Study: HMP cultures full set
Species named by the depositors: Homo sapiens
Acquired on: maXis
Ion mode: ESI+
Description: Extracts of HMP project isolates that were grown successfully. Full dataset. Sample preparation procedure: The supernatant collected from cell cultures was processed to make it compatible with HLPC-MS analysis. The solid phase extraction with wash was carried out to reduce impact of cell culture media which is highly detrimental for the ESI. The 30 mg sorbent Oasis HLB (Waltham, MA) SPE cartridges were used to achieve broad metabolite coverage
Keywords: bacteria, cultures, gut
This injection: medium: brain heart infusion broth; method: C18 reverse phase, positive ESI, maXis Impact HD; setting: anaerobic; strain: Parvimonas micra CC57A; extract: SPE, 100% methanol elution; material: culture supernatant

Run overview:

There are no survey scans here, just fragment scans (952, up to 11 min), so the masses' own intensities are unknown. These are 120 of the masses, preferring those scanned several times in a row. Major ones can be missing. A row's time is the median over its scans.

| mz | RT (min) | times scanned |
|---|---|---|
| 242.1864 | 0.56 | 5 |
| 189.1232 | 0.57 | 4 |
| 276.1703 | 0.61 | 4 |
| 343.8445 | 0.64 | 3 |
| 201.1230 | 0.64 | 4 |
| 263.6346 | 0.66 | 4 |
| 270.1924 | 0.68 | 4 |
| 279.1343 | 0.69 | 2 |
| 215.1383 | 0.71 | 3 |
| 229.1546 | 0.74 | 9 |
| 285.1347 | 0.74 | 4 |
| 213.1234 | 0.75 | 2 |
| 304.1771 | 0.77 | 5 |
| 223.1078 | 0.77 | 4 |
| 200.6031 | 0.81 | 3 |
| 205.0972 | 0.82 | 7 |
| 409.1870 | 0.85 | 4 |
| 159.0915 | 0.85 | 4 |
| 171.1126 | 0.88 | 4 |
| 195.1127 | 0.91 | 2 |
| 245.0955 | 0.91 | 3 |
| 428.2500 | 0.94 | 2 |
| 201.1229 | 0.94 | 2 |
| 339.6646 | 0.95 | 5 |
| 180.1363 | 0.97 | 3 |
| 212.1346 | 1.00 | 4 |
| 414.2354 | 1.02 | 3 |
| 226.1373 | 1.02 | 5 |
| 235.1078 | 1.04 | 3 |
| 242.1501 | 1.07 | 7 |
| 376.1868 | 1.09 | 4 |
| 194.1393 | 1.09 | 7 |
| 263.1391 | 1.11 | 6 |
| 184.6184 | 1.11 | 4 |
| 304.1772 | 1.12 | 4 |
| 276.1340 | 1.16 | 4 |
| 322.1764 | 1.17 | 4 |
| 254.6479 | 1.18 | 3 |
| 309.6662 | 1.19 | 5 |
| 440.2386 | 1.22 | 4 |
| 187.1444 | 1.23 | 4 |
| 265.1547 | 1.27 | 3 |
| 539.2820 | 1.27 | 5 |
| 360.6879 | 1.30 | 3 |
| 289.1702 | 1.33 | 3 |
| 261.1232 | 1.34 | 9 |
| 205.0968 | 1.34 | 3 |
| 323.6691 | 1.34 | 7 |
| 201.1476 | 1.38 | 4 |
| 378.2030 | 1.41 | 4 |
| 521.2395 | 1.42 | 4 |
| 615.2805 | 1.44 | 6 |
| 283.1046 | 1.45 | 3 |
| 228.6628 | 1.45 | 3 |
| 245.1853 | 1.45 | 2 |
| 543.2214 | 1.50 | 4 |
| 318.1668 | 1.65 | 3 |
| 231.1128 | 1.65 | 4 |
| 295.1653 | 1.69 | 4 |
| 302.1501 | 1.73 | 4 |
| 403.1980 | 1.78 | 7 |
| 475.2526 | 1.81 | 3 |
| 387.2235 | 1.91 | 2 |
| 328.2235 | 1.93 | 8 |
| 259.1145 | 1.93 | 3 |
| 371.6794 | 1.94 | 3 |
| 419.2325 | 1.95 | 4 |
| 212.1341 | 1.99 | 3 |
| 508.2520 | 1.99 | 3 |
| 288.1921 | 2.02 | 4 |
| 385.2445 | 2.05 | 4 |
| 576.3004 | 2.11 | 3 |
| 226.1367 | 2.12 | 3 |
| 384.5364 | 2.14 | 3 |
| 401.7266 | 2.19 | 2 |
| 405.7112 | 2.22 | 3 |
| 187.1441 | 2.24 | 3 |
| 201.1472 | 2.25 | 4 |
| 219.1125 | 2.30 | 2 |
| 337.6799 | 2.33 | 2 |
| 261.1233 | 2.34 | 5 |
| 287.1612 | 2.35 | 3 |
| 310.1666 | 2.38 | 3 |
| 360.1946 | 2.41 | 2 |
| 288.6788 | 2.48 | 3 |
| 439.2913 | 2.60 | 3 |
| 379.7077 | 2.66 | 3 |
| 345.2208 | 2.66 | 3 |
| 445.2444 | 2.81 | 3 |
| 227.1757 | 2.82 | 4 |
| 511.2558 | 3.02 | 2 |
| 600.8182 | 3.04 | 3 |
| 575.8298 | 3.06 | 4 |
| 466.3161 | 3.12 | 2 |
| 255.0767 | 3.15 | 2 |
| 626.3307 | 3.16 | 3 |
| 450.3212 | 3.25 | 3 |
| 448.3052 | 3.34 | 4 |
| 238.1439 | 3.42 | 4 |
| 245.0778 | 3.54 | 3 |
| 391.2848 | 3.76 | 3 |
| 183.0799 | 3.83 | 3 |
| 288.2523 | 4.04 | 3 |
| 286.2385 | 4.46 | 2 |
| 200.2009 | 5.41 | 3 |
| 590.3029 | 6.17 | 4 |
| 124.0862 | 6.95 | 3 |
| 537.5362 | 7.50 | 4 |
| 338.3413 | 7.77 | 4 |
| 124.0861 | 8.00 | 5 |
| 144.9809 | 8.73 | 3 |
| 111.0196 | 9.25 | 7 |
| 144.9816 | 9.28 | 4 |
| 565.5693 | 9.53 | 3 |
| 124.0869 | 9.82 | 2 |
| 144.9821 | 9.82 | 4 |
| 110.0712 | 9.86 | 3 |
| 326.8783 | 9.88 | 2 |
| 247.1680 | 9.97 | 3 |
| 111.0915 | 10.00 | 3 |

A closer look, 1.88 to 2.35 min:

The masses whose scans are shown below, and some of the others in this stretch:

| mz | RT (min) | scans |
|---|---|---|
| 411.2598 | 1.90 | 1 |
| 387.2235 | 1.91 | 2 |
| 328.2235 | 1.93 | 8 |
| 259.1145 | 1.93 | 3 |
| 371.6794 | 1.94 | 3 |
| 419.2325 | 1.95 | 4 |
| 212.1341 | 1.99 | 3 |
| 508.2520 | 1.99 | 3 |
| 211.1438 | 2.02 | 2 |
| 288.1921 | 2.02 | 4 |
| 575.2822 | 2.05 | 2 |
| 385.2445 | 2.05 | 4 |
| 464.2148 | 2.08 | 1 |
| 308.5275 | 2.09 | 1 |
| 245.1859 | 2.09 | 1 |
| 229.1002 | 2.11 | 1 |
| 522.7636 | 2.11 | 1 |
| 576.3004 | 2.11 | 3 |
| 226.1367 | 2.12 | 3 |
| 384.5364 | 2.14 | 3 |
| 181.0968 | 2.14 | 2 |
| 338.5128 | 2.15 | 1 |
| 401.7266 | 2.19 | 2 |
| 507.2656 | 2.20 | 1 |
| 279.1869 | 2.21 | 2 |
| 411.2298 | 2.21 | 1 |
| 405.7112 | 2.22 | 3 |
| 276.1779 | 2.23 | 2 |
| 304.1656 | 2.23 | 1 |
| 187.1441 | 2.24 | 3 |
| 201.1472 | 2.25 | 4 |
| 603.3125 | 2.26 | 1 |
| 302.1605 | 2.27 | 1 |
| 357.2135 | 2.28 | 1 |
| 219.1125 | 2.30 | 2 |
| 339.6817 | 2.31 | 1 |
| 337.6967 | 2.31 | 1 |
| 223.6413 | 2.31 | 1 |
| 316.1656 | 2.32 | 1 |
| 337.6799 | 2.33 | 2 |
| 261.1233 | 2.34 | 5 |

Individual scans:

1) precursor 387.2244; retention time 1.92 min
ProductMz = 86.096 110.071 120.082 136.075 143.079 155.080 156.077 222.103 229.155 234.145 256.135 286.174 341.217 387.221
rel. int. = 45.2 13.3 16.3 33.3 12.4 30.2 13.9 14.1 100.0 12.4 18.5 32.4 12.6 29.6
Ion C17H31N4O6+, likely [M+H]+ of C17H30N4O6; structure open. A better scan would help confirm this. Estimated probability 0.76.
Peaks:
387.221 = precursor
341.217 = C16H29N4O4+ loss of CH2O2
286.174 = C13H24N3O4+ loss of C4H7NO2
229.155 = C11H21N2O3+ loss of C6H10N2O3
136.075 = C8H10NO+
110.071 = C5H8N3+
86.096 = C5H12N+

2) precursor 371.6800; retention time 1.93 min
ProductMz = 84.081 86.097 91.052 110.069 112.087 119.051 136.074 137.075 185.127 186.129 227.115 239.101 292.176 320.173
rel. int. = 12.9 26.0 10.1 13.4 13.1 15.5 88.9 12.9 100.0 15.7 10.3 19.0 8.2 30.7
By mass alone: 86.097 C5H12N+, 84.081 C5H10N+.

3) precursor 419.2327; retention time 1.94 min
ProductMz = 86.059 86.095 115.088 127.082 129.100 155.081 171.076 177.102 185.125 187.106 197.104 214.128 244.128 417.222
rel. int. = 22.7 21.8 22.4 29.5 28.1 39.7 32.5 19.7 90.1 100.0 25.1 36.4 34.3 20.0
By mass alone: 86.095 C5H12N+, 86.059 C4H8NO+.

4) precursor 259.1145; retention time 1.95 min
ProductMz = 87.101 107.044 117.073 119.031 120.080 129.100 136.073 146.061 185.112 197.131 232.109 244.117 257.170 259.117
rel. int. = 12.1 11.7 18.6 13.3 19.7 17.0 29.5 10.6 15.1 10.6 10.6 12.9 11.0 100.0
Losses from the precursor: C2H2O3 to 185.112.

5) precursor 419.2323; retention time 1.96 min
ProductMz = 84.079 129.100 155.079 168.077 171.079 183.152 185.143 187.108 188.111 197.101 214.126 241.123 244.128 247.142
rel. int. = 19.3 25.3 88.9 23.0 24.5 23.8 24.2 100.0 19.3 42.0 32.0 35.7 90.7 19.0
By mass alone: 84.079 C5H10N+.

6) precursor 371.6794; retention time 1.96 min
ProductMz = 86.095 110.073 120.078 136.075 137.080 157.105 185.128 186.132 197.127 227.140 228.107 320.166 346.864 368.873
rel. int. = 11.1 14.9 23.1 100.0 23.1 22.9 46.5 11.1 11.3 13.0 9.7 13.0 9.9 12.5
By mass alone: 86.095 C5H12N+.

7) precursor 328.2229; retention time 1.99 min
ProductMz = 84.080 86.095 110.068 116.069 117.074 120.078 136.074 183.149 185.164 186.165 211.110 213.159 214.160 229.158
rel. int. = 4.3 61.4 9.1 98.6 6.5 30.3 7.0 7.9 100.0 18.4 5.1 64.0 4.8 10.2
Ion C16H30N3O4+, likely [M+H]+ of C16H29N3O4; structure open. Estimated probability 0.97.
Possible structures for C16H29N3O4 [M+H]+ (probability):
Val-Leu-Pro, CC(C)CC(NC(=O)C(N)C(C)C)C(=O)N1CCCC1C(=O)O (0.29)
Val-Ile-Pro, CCC(C)C(NC(=O)C(N)C(C)C)C(=O)N1CCCC1C(=O)O (0.14)
Ile-Val-Pro, CCC(C)C(N)C(=O)NC(C(=O)N1CCCC1C(=O)O)C(C)C (0.06)
Leu-Val-Pro, CC(C)CC(N)C(=O)NC(C(=O)N1CCCC1C(=O)O)C(C)C (0.05)
none of these (0.46)
Peaks:
229.158 = C14H19N3+•
213.159 = C11H21N2O2+ loss of C5H9NO2
185.164 = C10H21N2O+ loss of C6H9NO3
183.149 = C10H19N2O+ loss of C6H11NO3
136.074 = C8H10NO+ loss of C8H20N2O3
116.069 = C5H10NO2+
86.095 = C5H12N+
84.080 = C5H10N+

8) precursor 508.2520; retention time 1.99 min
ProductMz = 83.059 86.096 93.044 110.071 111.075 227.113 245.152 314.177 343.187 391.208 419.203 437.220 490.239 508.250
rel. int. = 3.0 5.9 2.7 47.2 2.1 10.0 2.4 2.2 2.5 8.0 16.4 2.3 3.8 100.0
Ion C22H34N7O7+, likely [M+H]+ of C22H33N7O7; structure open. Estimated probability 0.84. Likely class: Polypeptides.
Possible structures for C22H33N7O7 [M+H]+ (probability):
CC(C)CC(NC(=O)CNC(=O)C1CCC(=O)N1)C(=O)NC(Cc1cnc[nH]1)C(=O)NC(C)C(=O)O (in silico) (0.12)
CCC(C)C(NC(=O)CNC(=O)C1CCC(=O)N1)C(=O)NC(Cc1cnc[nH]1)C(=O)NC(C)C(=O)O (in silico) (0.07)
none of these (0.81)
Peaks:
490.239 = C22H32N7O6+ loss of H2O
419.203 = C19H27N6O5+ loss of C3H7NO2
391.208 = C18H27N6O4+ loss of C4H7NO3
314.177 = C8H24N7O6+ loss of C14H10O
110.071 = C5H8N3+
93.044 = C5H5N2+
86.096 = C5H12N+
83.059 = C4H7N2+

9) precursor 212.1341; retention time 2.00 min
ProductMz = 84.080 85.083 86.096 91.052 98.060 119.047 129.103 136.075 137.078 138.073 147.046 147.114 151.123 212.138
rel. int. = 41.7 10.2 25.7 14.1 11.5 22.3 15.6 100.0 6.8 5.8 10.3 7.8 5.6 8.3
By mass alone: 151.123 C9H15N2+.

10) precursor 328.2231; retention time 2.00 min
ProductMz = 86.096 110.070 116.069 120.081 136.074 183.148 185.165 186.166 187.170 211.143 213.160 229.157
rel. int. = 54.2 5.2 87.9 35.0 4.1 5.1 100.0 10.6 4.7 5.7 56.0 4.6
Ion C16H30N3O4+, likely [M+H]+ of C16H29N3O4; structure open. Estimated probability 0.97. Likely class: Carboxylic acids and derivatives.
Possible structures for C16H29N3O4 [M+H]+ (probability):
Val-Leu-Pro, CC(C)CC(NC(=O)C(N)C(C)C)C(=O)N1CCCC1C(=O)O (0.29)
Val-Ile-Pro, CCC(C)C(NC(=O)C(N)C(C)C)C(=O)N1CCCC1C(=O)O (0.14)
Ile-Val-Pro, CCC(C)C(N)C(=O)NC(C(=O)N1CCCC1C(=O)O)C(C)C (0.06)
Leu-Val-Pro, CC(C)CC(N)C(=O)NC(C(=O)N1CCCC1C(=O)O)C(C)C (0.05)
none of these (0.46)
Peaks:
213.160 = C11H21N2O2+ loss of C5H9NO2
211.143 = C11H19N2O2+ loss of C5H11NO2
185.165 = C10H21N2O+ loss of C6H9NO3
183.148 = C10H19N2O+ loss of C6H11NO3
116.069 = C5H10NO2+
86.096 = C5H12N+

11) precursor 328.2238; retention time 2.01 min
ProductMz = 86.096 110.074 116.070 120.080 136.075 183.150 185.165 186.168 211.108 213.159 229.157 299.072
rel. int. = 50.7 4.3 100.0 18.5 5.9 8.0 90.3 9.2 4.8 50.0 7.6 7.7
Ion C16H30N3O4+, likely [M+H]+ of C16H29N3O4; structure open. Estimated probability 0.97.
Possible structures for C16H29N3O4 [M+H]+ (probability):
Val-Leu-Pro, CC(C)CC(NC(=O)C(N)C(C)C)C(=O)N1CCCC1C(=O)O (0.29)
Val-Ile-Pro, CCC(C)C(NC(=O)C(N)C(C)C)C(=O)N1CCCC1C(=O)O (0.14)
Ile-Val-Pro, CCC(C)C(N)C(=O)NC(C(=O)N1CCCC1C(=O)O)C(C)C (0.06)
Leu-Val-Pro, CC(C)CC(N)C(=O)NC(C(=O)N1CCCC1C(=O)O)C(C)C (0.05)
none of these (0.46)
Peaks:
213.159 = C11H21N2O2+ loss of C5H9NO2
211.108 = C10H15N2O3+ loss of C6H15NO
185.165 = C10H21N2O+ loss of C6H9NO3
183.150 = C10H19N2O+ loss of C6H11NO3
136.075 = C8H10NO+ loss of C8H20N2O3
116.070 = C5H10NO2+
86.096 = C5H12N+

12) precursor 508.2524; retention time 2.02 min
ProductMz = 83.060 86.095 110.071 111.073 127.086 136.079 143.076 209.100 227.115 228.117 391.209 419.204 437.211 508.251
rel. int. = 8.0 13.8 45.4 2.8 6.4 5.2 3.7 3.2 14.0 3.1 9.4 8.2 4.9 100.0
Ion C22H34N7O7+, likely [M+H]+ of C22H33N7O7; structure open. Estimated probability 0.87.
Possible structures for C22H33N7O7 [M+H]+ (probability):
CCC(C)C(NC(=O)CNC(=O)C1CCC(=O)N1)C(=O)NC(Cc1cnc[nH]1)C(=O)NC(C)C(=O)O (in silico) (0.21)
none of these (0.79)
Peaks:
508.251 = precursor
437.211 = C19H29N6O6+ loss of C3H5NO
391.209 = C18H27N6O4+ loss of C4H7NO3
209.100 = C8H17O6+
127.086 = C6H11N2O+
110.071 = C5H8N3+
86.095 = C5H12N+
83.060 = C4H7N2+

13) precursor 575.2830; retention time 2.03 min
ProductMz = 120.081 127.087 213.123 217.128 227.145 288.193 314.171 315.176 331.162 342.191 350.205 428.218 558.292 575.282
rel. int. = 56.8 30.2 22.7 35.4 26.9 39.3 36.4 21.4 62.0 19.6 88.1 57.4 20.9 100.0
[M+H]+ of C27H38N6O8; a weak lead is NC(=O)CCC(NC(=O)C1CCCN1C(=O)C1CCCN1C(=O)C(N)Cc1ccccc1)C(=O)NC(CO)C(=O)O or something close to it. A better scan would help confirm this. Estimated probability 0.68.
Peaks:
575.282 = precursor
428.218 = C23H30N3O5+ loss of C4H9N3O3
350.205 = C18H28N3O4+
217.128 = C8H17N4O3+
213.123 = C10H17N2O3+
127.087 = C6H11N2O+

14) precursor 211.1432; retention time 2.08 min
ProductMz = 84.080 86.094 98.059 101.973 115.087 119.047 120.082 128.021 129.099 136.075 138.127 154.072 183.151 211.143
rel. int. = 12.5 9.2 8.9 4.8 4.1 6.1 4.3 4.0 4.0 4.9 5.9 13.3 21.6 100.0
Ion formula probably C11H19N2O2+.

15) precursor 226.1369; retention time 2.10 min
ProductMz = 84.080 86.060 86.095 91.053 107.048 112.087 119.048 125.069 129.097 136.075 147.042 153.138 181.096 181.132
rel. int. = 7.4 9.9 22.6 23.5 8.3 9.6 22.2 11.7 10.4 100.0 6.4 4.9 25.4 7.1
By mass alone: 86.095 C5H12N+, 84.080 C5H10N+.

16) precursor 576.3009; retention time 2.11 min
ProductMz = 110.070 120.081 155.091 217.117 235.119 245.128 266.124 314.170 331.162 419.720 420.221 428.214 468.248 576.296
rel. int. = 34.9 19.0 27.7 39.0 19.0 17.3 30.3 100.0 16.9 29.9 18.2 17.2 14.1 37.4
Ion formula probably C28H42N5O8+. A better scan would help confirm this. Estimated probability 0.73.
Peaks:
576.296 = precursor
468.248 = C26H34N3O5+ loss of C2H8N2O3
420.221 = C20H30N5O5+ loss of C8H12O3
314.170 = C14H24N3O5+
245.128 = C14H17N2O2+
217.117 = C9H17N2O4+
155.091 = C6H11N4O+
110.070 = C5H8N3+

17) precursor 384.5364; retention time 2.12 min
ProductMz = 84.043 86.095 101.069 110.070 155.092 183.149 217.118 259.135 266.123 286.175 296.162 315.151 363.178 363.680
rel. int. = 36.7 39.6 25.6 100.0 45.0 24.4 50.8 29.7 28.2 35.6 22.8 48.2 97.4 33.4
By mass alone: 101.069 C4H9N2O+, 86.095 C5H12N+.

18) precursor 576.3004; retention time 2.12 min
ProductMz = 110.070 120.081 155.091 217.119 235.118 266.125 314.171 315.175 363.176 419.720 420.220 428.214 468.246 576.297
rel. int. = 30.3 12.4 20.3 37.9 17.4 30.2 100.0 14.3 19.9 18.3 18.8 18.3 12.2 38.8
Ion formula probably C28H42N5O8+. A better scan would help confirm this. Estimated probability 0.69.
Peaks:
576.297 = precursor
217.119 = C9H17N2O4+
155.091 = C6H11N4O+
110.070 = C5H8N3+

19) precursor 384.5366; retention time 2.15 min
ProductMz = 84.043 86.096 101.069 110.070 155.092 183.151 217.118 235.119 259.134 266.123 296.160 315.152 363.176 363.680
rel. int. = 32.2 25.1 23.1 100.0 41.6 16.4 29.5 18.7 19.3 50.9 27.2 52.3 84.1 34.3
By mass alone: 101.069 C4H9N2O+, 86.096 C5H12N+.

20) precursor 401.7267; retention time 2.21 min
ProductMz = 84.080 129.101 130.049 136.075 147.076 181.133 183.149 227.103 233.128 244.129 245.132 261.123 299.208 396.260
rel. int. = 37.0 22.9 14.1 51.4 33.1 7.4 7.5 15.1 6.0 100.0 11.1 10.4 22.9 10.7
By mass alone: 130.049 C5H8NO3+, 84.080 C5H10N+.

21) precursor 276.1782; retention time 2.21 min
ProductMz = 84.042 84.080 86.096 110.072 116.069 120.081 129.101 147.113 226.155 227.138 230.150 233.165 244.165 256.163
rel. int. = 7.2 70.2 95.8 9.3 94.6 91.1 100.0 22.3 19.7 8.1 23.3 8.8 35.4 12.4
By mass alone: 116.069 C5H10NO2+, 86.096 C5H12N+, 84.080 C5H10N+.

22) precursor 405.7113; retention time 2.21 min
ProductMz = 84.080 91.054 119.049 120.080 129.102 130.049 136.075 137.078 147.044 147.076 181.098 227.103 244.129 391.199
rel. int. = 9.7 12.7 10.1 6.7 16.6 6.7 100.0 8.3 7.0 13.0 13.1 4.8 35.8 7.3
By mass alone: 130.049 C5H8NO3+, 91.054 C7H7+, 84.080 C5H10N+.

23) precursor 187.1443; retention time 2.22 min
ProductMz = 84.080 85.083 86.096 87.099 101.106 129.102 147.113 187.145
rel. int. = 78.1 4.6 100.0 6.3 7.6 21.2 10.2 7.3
Ion C9H19N2O2+, likely [M+H]+ of C9H18N2O2; structure open. Estimated probability 0.82.
Peaks:
187.145 = precursor
147.113 = C6H15N2O2+ loss of C3H4
129.102 = C6H13N2O+ loss of C3H6O
101.106 = C5H13N2+ loss of C4H6O2
86.096 = C5H12N+ loss of C4H7NO2
84.080 = C5H10N+ loss of C4H9NO2

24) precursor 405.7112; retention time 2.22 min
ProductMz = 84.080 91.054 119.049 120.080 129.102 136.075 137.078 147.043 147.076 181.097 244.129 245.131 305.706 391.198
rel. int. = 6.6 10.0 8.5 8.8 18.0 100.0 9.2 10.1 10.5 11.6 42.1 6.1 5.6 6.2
By mass alone: 91.054 C7H7+, 84.080 C5H10N+.

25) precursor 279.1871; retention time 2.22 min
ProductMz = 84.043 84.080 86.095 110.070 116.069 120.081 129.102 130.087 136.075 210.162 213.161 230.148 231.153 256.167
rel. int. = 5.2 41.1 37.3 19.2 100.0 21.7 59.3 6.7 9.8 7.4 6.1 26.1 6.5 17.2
Ion formula probably C19H23N2+. A better scan would help confirm this. Much of the strong signal is not assigned to this ion.

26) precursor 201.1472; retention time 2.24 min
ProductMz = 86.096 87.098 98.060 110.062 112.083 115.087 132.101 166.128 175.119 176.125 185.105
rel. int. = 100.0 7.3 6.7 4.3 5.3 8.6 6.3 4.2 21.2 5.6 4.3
No annotation.

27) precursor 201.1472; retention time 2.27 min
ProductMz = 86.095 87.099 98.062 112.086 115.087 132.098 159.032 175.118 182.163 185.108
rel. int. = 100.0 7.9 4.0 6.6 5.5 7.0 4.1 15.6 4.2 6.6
Not annotated.

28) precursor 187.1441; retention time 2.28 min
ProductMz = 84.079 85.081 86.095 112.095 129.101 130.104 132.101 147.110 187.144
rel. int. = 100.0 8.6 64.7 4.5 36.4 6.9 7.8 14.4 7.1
Ion C9H19N2O2+, likely [M+H]+ of C9H18N2O2; structure open. Estimated probability 0.81. Likely class: Carboxylic acids and derivatives.
Peaks:
187.144 = precursor
132.101 = C6H14NO2+ loss of C3H5N
129.101 = C6H13N2O+ loss of C3H6O
86.095 = C5H12N+ loss of C4H7NO2
84.079 = C5H10N+ loss of C4H9NO2

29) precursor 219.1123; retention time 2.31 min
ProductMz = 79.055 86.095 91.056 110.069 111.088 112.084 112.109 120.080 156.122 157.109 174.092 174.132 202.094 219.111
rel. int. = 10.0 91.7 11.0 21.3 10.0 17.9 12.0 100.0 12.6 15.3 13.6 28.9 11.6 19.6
Ion C12H15N2O2+, likely [M+H]+ of C12H14N2O2; structure open. Much of the strong signal is not assigned to this ion.

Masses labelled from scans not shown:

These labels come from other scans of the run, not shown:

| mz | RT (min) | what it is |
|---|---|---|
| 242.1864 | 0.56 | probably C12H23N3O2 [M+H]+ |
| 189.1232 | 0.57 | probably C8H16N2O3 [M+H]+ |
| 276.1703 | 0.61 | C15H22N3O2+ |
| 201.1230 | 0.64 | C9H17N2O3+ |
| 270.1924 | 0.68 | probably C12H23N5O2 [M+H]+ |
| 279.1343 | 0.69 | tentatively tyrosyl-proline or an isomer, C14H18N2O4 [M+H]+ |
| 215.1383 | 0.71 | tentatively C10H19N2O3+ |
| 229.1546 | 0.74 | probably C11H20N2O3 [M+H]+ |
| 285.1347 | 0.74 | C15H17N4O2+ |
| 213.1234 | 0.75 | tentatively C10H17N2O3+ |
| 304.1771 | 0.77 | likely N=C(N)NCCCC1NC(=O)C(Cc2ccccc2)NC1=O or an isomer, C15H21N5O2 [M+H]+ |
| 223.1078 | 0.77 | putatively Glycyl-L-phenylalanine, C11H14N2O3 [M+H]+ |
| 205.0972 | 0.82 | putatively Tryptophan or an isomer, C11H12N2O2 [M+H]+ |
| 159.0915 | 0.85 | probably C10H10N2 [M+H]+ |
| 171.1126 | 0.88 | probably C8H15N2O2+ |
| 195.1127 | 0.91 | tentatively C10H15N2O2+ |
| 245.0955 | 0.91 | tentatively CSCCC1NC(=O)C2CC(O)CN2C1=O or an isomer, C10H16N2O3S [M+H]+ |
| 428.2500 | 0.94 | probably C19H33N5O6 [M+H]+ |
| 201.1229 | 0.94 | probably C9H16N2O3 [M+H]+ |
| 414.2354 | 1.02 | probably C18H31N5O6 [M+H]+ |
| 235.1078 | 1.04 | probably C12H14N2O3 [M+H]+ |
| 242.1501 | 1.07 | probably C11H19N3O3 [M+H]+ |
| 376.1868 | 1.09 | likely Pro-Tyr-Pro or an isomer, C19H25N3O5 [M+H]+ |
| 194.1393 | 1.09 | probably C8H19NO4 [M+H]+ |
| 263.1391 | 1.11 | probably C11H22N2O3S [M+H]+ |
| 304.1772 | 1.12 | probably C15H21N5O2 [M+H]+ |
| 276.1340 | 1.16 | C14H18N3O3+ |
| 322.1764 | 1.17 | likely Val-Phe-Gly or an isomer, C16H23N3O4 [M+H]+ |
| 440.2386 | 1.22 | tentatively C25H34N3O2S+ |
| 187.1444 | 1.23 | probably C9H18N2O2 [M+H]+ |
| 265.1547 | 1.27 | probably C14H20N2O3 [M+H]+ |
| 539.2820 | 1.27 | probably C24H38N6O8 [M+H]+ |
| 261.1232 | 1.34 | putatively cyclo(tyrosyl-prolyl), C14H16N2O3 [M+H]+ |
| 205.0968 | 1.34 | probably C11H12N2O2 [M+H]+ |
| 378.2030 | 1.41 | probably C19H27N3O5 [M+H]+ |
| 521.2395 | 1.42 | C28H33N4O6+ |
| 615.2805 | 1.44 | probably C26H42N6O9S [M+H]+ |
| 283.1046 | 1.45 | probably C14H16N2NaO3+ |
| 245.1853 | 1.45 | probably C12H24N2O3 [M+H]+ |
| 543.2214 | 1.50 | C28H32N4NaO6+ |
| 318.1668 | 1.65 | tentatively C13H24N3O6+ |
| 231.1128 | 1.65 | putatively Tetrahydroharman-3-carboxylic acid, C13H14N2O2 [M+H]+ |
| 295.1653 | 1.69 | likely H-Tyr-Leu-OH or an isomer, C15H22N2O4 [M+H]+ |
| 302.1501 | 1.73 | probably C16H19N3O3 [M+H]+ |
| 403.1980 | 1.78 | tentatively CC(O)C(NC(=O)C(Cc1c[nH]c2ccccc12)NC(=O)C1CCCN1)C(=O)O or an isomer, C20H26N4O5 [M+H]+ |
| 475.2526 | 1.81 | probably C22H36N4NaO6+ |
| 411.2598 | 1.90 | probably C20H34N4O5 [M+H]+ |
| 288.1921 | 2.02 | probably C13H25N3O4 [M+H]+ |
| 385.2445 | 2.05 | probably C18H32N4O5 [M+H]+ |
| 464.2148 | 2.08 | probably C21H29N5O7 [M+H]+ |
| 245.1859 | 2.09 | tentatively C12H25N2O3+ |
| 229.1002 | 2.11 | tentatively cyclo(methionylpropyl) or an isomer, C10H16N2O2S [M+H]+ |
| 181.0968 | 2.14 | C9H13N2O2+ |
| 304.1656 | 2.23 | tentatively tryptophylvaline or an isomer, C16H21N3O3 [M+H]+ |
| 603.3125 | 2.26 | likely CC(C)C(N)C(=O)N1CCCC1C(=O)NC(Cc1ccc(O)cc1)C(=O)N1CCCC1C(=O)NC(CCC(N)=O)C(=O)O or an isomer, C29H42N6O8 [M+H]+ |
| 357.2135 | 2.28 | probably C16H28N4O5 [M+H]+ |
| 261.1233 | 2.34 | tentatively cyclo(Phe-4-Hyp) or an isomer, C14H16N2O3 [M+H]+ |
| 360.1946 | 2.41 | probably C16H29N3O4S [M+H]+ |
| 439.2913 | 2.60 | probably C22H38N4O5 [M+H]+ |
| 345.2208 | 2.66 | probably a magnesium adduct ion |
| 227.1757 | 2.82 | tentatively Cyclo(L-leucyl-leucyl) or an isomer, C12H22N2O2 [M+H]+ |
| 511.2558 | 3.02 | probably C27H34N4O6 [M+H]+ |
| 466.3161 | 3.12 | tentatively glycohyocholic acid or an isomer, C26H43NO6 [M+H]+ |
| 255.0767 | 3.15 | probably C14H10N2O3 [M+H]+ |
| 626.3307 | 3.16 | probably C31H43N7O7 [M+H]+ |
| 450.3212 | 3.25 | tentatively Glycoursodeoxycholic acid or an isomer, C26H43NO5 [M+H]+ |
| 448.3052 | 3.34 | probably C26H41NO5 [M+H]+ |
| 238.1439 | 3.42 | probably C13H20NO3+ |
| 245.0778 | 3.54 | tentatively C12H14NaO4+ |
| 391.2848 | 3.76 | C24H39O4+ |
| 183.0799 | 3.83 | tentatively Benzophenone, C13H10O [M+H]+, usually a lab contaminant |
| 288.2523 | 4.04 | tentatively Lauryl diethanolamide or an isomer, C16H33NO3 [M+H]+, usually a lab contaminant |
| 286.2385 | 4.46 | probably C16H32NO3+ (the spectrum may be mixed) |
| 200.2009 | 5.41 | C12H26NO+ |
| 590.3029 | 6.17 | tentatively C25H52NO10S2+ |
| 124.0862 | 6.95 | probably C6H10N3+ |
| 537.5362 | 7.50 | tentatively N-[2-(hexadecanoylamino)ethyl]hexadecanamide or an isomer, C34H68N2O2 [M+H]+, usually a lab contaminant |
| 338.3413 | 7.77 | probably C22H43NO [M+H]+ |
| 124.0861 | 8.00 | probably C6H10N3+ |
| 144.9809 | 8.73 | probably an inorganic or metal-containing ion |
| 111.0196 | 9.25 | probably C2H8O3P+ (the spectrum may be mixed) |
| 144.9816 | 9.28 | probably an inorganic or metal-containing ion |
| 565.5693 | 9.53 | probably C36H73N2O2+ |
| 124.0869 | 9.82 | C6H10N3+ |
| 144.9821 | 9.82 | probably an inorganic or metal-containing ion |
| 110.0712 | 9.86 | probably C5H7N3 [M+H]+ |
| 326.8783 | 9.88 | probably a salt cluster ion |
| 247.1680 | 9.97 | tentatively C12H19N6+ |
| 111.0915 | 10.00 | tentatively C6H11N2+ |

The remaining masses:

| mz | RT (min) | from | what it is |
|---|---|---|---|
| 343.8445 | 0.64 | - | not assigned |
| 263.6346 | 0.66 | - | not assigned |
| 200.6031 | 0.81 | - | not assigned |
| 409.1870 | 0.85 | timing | probably [2M+H]+ of the molecule that gives 205.0972 (putatively Tryptophan or an isomer) |
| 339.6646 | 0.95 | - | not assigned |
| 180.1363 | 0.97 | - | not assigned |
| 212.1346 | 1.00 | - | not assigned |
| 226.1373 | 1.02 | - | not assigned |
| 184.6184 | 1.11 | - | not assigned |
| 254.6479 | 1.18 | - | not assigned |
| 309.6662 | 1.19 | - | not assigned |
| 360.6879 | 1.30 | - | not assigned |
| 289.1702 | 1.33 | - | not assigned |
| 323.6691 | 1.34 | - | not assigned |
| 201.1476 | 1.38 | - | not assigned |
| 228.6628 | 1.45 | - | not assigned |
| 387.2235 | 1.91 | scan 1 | probably C17H30N4O6 [M+H]+ |
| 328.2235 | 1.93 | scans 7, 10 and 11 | probably C16H29N3O4 [M+H]+ |
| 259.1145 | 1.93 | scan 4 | not assigned |
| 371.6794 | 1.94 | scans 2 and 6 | not assigned |
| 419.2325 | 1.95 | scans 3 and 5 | not assigned |
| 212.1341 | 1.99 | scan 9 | not assigned |
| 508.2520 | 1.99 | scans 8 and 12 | probably C22H33N7O7 [M+H]+ |
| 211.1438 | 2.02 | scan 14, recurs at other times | tentatively C11H19N2O2+ (perhaps background, or a peak's tail) |
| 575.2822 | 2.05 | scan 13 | tentatively NC(=O)CCC(NC(=O)C1CCCN1C(=O)C1CCCN1C(=O)C(N)Cc1ccccc1)C(=O)NC(CO)C(=O)O or an isomer, C27H38N6O8 [M+H]+ |
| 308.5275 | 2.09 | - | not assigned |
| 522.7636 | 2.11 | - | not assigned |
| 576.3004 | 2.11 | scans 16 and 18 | tentatively C28H42N5O8+ |
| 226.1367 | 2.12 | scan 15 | not assigned |
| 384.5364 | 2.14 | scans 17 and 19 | not assigned |
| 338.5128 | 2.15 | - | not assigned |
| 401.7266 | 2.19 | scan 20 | not assigned |
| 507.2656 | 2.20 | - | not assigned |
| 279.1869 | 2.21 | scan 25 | tentatively C19H23N2+ (the spectrum may be mixed) |
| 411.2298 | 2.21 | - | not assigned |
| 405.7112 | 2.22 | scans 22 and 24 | not assigned |
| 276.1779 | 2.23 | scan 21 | not assigned |
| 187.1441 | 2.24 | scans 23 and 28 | probably C9H18N2O2 [M+H]+ |
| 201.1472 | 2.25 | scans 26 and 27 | not assigned |
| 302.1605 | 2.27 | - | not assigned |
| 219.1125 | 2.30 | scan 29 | probably C12H14N2O2 [M+H]+ (the spectrum may be mixed) |
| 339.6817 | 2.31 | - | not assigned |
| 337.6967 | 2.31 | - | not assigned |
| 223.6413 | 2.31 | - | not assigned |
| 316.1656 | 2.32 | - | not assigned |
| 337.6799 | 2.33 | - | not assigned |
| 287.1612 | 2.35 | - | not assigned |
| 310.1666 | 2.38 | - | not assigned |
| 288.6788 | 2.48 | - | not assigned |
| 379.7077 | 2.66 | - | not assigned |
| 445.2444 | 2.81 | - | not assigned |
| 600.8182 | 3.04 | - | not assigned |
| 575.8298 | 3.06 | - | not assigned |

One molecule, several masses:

- At 0.82 min, 2 masses probably come from one molecule, putatively Tryptophan or an isomer (C11H12N2O2): 205.0972 [M+H]+ and 409.1870 [2M+H]+.